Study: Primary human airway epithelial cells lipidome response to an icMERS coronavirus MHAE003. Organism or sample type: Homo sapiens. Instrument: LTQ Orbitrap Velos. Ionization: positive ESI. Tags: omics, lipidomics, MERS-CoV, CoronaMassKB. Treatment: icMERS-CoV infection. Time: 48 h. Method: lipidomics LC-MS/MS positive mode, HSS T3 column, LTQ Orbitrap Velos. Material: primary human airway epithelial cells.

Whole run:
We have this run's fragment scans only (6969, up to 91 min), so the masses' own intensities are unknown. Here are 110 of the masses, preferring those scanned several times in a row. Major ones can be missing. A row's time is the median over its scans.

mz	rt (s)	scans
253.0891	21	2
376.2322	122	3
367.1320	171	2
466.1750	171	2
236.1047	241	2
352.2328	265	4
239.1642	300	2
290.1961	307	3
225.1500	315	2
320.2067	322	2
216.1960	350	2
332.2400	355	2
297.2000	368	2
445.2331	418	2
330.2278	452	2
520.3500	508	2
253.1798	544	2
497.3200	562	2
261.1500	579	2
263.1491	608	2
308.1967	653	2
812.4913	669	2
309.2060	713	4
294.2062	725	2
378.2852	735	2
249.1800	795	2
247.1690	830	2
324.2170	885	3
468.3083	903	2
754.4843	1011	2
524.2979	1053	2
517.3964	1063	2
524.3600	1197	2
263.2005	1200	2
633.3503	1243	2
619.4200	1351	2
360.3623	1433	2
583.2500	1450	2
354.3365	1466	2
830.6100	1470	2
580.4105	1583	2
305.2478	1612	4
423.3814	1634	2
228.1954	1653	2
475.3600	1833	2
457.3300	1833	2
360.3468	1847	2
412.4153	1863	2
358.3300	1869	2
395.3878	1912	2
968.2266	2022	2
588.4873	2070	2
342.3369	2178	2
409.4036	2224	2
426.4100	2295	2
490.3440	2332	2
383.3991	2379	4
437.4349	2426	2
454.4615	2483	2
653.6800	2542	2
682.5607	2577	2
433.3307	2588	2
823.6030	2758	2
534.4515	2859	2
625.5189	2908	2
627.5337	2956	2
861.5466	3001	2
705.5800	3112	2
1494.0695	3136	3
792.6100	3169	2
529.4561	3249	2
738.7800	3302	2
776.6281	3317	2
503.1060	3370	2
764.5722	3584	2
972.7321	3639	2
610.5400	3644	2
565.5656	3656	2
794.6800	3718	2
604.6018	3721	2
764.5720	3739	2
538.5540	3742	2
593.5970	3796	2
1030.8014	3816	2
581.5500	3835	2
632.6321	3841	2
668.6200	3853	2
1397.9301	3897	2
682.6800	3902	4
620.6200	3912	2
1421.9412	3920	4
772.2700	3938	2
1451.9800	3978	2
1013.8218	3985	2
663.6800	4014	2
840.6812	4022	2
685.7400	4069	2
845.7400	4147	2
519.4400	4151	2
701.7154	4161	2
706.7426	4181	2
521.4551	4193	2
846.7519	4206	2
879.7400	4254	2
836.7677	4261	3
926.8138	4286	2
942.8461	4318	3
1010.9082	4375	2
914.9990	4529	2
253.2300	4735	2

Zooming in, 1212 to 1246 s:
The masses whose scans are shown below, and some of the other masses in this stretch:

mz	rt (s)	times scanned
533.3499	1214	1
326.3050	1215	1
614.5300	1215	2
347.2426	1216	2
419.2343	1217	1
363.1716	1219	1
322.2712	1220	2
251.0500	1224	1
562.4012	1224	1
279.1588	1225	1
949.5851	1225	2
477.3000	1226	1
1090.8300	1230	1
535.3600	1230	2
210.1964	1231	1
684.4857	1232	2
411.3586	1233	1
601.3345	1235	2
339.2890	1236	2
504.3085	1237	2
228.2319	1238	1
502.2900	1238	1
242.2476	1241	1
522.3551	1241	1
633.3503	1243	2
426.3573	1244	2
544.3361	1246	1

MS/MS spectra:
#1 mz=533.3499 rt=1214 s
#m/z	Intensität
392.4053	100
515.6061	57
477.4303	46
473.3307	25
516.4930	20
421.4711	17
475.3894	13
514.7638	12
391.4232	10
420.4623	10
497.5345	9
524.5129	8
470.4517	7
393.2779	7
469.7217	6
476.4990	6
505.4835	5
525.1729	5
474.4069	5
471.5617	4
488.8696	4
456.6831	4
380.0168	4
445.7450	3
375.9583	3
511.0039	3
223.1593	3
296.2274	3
Best ion formula, uncertain: C30H50N2O4P+. This ion alone may not settle the call. Some main peaks are unassigned, so the spectrum may be mixed.

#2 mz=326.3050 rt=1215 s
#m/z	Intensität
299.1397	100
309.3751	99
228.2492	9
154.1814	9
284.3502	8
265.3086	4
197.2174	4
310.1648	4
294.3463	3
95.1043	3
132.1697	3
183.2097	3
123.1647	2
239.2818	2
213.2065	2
The ion is C20H40NO2+. Some main peaks are unassigned, so the spectrum may be mixed.

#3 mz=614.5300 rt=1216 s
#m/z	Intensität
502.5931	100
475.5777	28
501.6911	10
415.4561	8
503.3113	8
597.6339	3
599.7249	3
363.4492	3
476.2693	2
Likely inorganic or metal-containing ion. A better scan would help confirm this.

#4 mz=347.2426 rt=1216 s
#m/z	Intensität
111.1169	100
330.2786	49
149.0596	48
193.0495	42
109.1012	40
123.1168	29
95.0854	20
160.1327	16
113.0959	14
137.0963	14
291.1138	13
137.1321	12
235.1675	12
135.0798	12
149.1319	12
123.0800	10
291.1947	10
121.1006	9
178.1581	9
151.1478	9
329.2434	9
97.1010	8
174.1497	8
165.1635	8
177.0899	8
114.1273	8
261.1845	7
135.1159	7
Low-mass fragments fit 174.1497 C9H20NO2+, 165.1635 C12H21+, 151.1478 C11H19+, 137.1321 C10H17+, 137.0963 C9H13O+, 123.1168 C9H15+, 121.1006 C9H13+, 114.1273 C7H16N+, 111.1169 C8H15+, 109.1012 C8H13+, 97.1010 C7H13+, 95.0854 C7H11+. No confident formula. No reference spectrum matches.

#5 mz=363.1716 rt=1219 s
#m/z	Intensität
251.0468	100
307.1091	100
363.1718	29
C20H28O4P+; most likely C20H27O4P as [M+H]+. No structure assigned. Class: Organic phosphoric acids and derivatives.
Assigned peaks:
251.0468 = C12H12O4P+
307.1091 = C16H20O4P+
363.1718 = C20H28O4P+ (precursor)
Structure candidates for C20H27O4P [M+H]+, most likely first:
bis(4-tert-butylphenyl) hydrogen phosphate, CC(C)(C)c1ccc(OP(=O)(O)Oc2ccc(C(C)(C)C)cc2)cc1 (28%)
bis(2-tert-butylphenyl) hydrogen phosphate, CC(C)(C)c1ccccc1OP(=O)(O)Oc1ccccc1C(C)(C)C (8%)
other (64%)

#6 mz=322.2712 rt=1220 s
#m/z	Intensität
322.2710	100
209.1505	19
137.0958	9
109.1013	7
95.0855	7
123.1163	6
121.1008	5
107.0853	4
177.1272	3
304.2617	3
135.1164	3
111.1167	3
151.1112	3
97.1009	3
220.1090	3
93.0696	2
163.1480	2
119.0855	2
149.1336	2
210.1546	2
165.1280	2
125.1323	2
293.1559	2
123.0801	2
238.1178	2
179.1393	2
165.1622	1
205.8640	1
Best ion formula, uncertain: C18H37NNaO2+. This ion alone may not settle the call.
Assigned peaks:
93.0696 = C7H9+
95.0855 = C7H11+
97.1009 = C7H13+
107.0853 = C8H11+
109.1013 = C8H13+
111.1167 = C8H15+
119.0855 = C9H11+
121.1008 = C9H13+
123.0801 = C8H11O+
123.1163 = C9H15+
125.1323 = C9H17+
135.1164 = C10H15+
137.0958 = C9H13O+
151.1112 = C10H15O+
163.1480 = C12H19+
165.1280 = C11H17O+
209.1505 = C11H22NaO2+
304.2617 = C18H35NNaO+
322.2710 = C18H37NNaO2+ (precursor)

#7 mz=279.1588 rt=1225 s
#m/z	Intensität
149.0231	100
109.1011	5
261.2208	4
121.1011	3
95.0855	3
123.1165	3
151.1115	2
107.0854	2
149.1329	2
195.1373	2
[M+H]+ of C16H22O4; a weak lead is Dibutyl phthalate, CCCCOC(=O)c1ccccc1C(=O)OCCCC or something close to it. Class: Benzene and substituted derivatives.
Assigned peaks:
109.1011 = C8H13+
149.0231 = C8H5O3+

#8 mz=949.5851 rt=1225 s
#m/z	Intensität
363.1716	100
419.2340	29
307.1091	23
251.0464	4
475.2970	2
Best ion formula, uncertain: C56H87O8P2+.
Assigned peaks:
251.0464 = C12H12O4P+
307.1091 = C16H20O4P+
363.1716 = C20H28O4P+

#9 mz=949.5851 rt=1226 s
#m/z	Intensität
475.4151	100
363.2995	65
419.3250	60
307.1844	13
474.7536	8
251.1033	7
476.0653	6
Best ion formula, uncertain: C56H87O8P2+. A better scan would help confirm this.

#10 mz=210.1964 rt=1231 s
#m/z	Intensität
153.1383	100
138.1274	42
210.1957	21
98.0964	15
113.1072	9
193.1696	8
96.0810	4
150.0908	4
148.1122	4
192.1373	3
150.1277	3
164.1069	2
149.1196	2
C12H24N3+; most likely C12H23N3 as [M+H]+. No structure assigned.
Assigned peaks:
96.0810 = C6H10N+
98.0964 = C6H12N+
113.1072 = C6H13N2+
138.1274 = C9H16N+
153.1383 = C9H17N2+
193.1696 = C12H21N2+
210.1957 = C12H24N3+ (precursor)

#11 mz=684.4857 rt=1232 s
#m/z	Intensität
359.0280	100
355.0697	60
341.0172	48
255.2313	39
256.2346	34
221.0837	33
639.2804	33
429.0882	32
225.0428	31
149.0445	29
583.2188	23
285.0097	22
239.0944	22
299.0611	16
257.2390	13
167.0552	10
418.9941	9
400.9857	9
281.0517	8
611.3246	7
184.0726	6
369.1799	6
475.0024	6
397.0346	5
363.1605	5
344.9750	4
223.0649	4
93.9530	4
Likely siloxane background ion.

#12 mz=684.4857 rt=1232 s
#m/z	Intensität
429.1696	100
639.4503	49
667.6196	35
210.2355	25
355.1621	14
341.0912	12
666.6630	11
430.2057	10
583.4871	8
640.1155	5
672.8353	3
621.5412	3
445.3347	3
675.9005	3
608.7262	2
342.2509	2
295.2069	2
Likely siloxane background ion. A better scan would help confirm this.

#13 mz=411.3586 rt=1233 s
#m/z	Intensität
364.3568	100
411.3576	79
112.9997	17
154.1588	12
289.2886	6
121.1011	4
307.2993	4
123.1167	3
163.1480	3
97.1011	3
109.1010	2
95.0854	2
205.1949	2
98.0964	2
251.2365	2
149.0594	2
Low-mass fragments fit 154.1588 C10H20N+. Ranked ion formulas (unconfirmed): C24H47N2O3+ 0.18. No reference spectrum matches.

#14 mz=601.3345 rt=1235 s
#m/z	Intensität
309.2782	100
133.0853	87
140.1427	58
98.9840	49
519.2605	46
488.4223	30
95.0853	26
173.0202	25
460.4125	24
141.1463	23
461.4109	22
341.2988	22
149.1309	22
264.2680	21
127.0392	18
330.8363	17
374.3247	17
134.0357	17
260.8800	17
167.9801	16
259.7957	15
Low-mass fragments fit 140.1427 C9H18N+, 127.0392 C6H7O3+, 95.0853 C7H11+. No confident formula. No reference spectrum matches.

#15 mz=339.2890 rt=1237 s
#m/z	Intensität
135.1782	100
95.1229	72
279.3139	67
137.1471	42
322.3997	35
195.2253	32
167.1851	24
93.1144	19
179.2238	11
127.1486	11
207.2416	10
The ion is C21H39O3+. A better scan would help confirm this. Some main peaks are unassigned, so the spectrum may be mixed.

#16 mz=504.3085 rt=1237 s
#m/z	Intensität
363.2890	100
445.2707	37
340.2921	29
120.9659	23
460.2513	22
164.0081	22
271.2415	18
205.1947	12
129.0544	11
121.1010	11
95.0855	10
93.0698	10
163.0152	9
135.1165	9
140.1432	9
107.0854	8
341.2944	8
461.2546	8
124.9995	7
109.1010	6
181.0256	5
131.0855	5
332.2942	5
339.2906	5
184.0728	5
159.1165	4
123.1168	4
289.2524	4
LPE 20:3, C25H46NO7P, [M+H]+; lysophosphatidylethanolamine by its class-specific fragments. Double-bond position and branching are not determined.
Assigned peaks:
93.0698 = C7H9+
95.0855 = C7H11+
107.0854 = C8H11+
109.1010 = C8H13+
121.1010 = C9H13+
123.1168 = C9H15+
129.0544 = C6H9O3+
131.0855 = C10H11+
135.1165 = C10H15+
140.1432 = C9H18N+
159.1165 = C12H15+
163.0152 = C5H8O4P+
181.0256 = C5H10O5P+
205.1947 = C15H25+
271.2415 = C20H31+
289.2524 = C20H33O+
332.2942 = C22H38NO+
339.2906 = C21H39O3+
363.2890 = C23H39O3+
445.2707 = C23H42O6P+

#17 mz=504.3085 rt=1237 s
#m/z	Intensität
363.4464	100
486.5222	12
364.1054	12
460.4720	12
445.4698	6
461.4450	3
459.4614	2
The ion is C25H47NO7P+. A better scan would help confirm this. Some main peaks are unassigned, so the spectrum may be mixed.

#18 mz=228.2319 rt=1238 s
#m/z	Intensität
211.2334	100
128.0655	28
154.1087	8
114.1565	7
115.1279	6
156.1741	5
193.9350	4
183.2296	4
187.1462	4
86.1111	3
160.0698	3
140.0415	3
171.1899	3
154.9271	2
Best ion formula, uncertain: C14H30NO+. A better scan would help confirm this. Some main peaks are unassigned, so the spectrum may be mixed.

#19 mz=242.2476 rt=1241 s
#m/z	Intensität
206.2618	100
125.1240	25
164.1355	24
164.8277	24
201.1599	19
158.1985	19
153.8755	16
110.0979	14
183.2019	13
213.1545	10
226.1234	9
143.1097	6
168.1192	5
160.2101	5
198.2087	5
Best ion formula, uncertain: C15H32NO+. A better scan would help confirm this. Some main peaks are unassigned, so the spectrum may be mixed.

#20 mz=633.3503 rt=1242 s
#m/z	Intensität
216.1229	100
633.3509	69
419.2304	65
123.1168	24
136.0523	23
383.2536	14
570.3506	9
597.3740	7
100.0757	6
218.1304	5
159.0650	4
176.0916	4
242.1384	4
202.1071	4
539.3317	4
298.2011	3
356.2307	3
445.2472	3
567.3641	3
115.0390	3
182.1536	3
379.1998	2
Low-mass fragments fit 123.1168 C9H15+, 100.0757 C5H10NO+. No confident formula. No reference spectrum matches.

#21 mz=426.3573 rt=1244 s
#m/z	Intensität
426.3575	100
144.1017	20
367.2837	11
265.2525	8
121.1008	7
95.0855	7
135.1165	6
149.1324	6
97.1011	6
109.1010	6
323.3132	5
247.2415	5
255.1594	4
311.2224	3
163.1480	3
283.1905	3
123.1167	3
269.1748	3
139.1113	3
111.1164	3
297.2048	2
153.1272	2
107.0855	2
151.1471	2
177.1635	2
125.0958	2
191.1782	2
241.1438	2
The ion is C25H48NO4+. Class: Fatty Acyls.
Assigned peaks:
95.0855 = C7H11+
97.1011 = C7H13+
107.0855 = C8H11+
109.1010 = C8H13+
111.1164 = C8H15+
121.1008 = C9H13+
123.1167 = C9H15+
125.0958 = C8H13O+
135.1165 = C10H15+
139.1113 = C9H15O+
144.1017 = C7H14NO2+
149.1324 = C11H17+
151.1471 = C11H19+
153.1272 = C10H17O+
163.1480 = C12H19+
177.1635 = C13H21+
241.1438 = C13H21O4+
247.2415 = C18H31+
255.1594 = C14H23O4+
265.2525 = C18H33O+
269.1748 = C15H25O4+
283.1905 = C16H27O4+
297.2048 = C17H29O4+
311.2224 = C18H31O4+
367.2837 = C22H39O4+
426.3575 = C25H48NO4+ (precursor)

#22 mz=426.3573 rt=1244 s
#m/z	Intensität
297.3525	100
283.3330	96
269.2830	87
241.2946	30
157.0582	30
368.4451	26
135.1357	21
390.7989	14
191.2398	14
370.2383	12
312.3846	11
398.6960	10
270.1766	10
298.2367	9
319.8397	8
Best ion formula, uncertain: C25H48NO4+.

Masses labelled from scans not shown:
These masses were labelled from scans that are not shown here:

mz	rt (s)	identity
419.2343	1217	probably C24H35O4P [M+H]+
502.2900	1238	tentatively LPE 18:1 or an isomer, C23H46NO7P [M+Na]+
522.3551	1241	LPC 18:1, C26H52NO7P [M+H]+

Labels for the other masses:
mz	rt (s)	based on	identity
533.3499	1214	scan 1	tentatively C30H50N2O4P+ (the spectrum may be mixed)
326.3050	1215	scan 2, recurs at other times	probably C20H40NO2+ (the spectrum may be mixed) (perhaps background, or a peak's tail)
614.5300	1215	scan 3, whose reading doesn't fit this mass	unlabelled
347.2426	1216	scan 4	unlabelled
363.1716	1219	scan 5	probably C20H27O4P [M+H]+
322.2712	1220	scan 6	tentatively C18H37NNaO2+
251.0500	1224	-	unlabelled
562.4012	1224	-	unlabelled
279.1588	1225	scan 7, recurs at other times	tentatively Dibutyl phthalate or an isomer, C16H22O4 [M+H]+, usually a lab contaminant (perhaps background, or a peak's tail)
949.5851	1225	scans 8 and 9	tentatively C56H87O8P2+
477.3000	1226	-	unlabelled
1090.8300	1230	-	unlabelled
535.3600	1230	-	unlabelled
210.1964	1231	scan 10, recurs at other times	probably C12H23N3 [M+H]+ (perhaps background, or a peak's tail)
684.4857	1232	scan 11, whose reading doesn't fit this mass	unlabelled
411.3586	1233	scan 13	unlabelled
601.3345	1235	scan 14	unlabelled
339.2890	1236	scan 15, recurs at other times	probably C21H39O3+ (the spectrum may be mixed) (perhaps background, or a peak's tail)
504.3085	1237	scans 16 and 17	LPE 20:3, C25H46NO7P [M+H]+
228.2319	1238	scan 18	tentatively C14H30NO+ (the spectrum may be mixed)
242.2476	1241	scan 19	tentatively C15H32NO+ (the spectrum may be mixed)
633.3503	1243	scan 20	unlabelled
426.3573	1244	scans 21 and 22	C25H48NO4+
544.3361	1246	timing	probably [M+Na]+ of the molecule that gives 522.3551 (LPC 18:1)

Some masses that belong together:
- At 1241 s, 2 masses probably come from one molecule, LPC 18:1 (C26H52NO7P): 522.3551 [M+H]+ and 544.3361 [M+Na]+.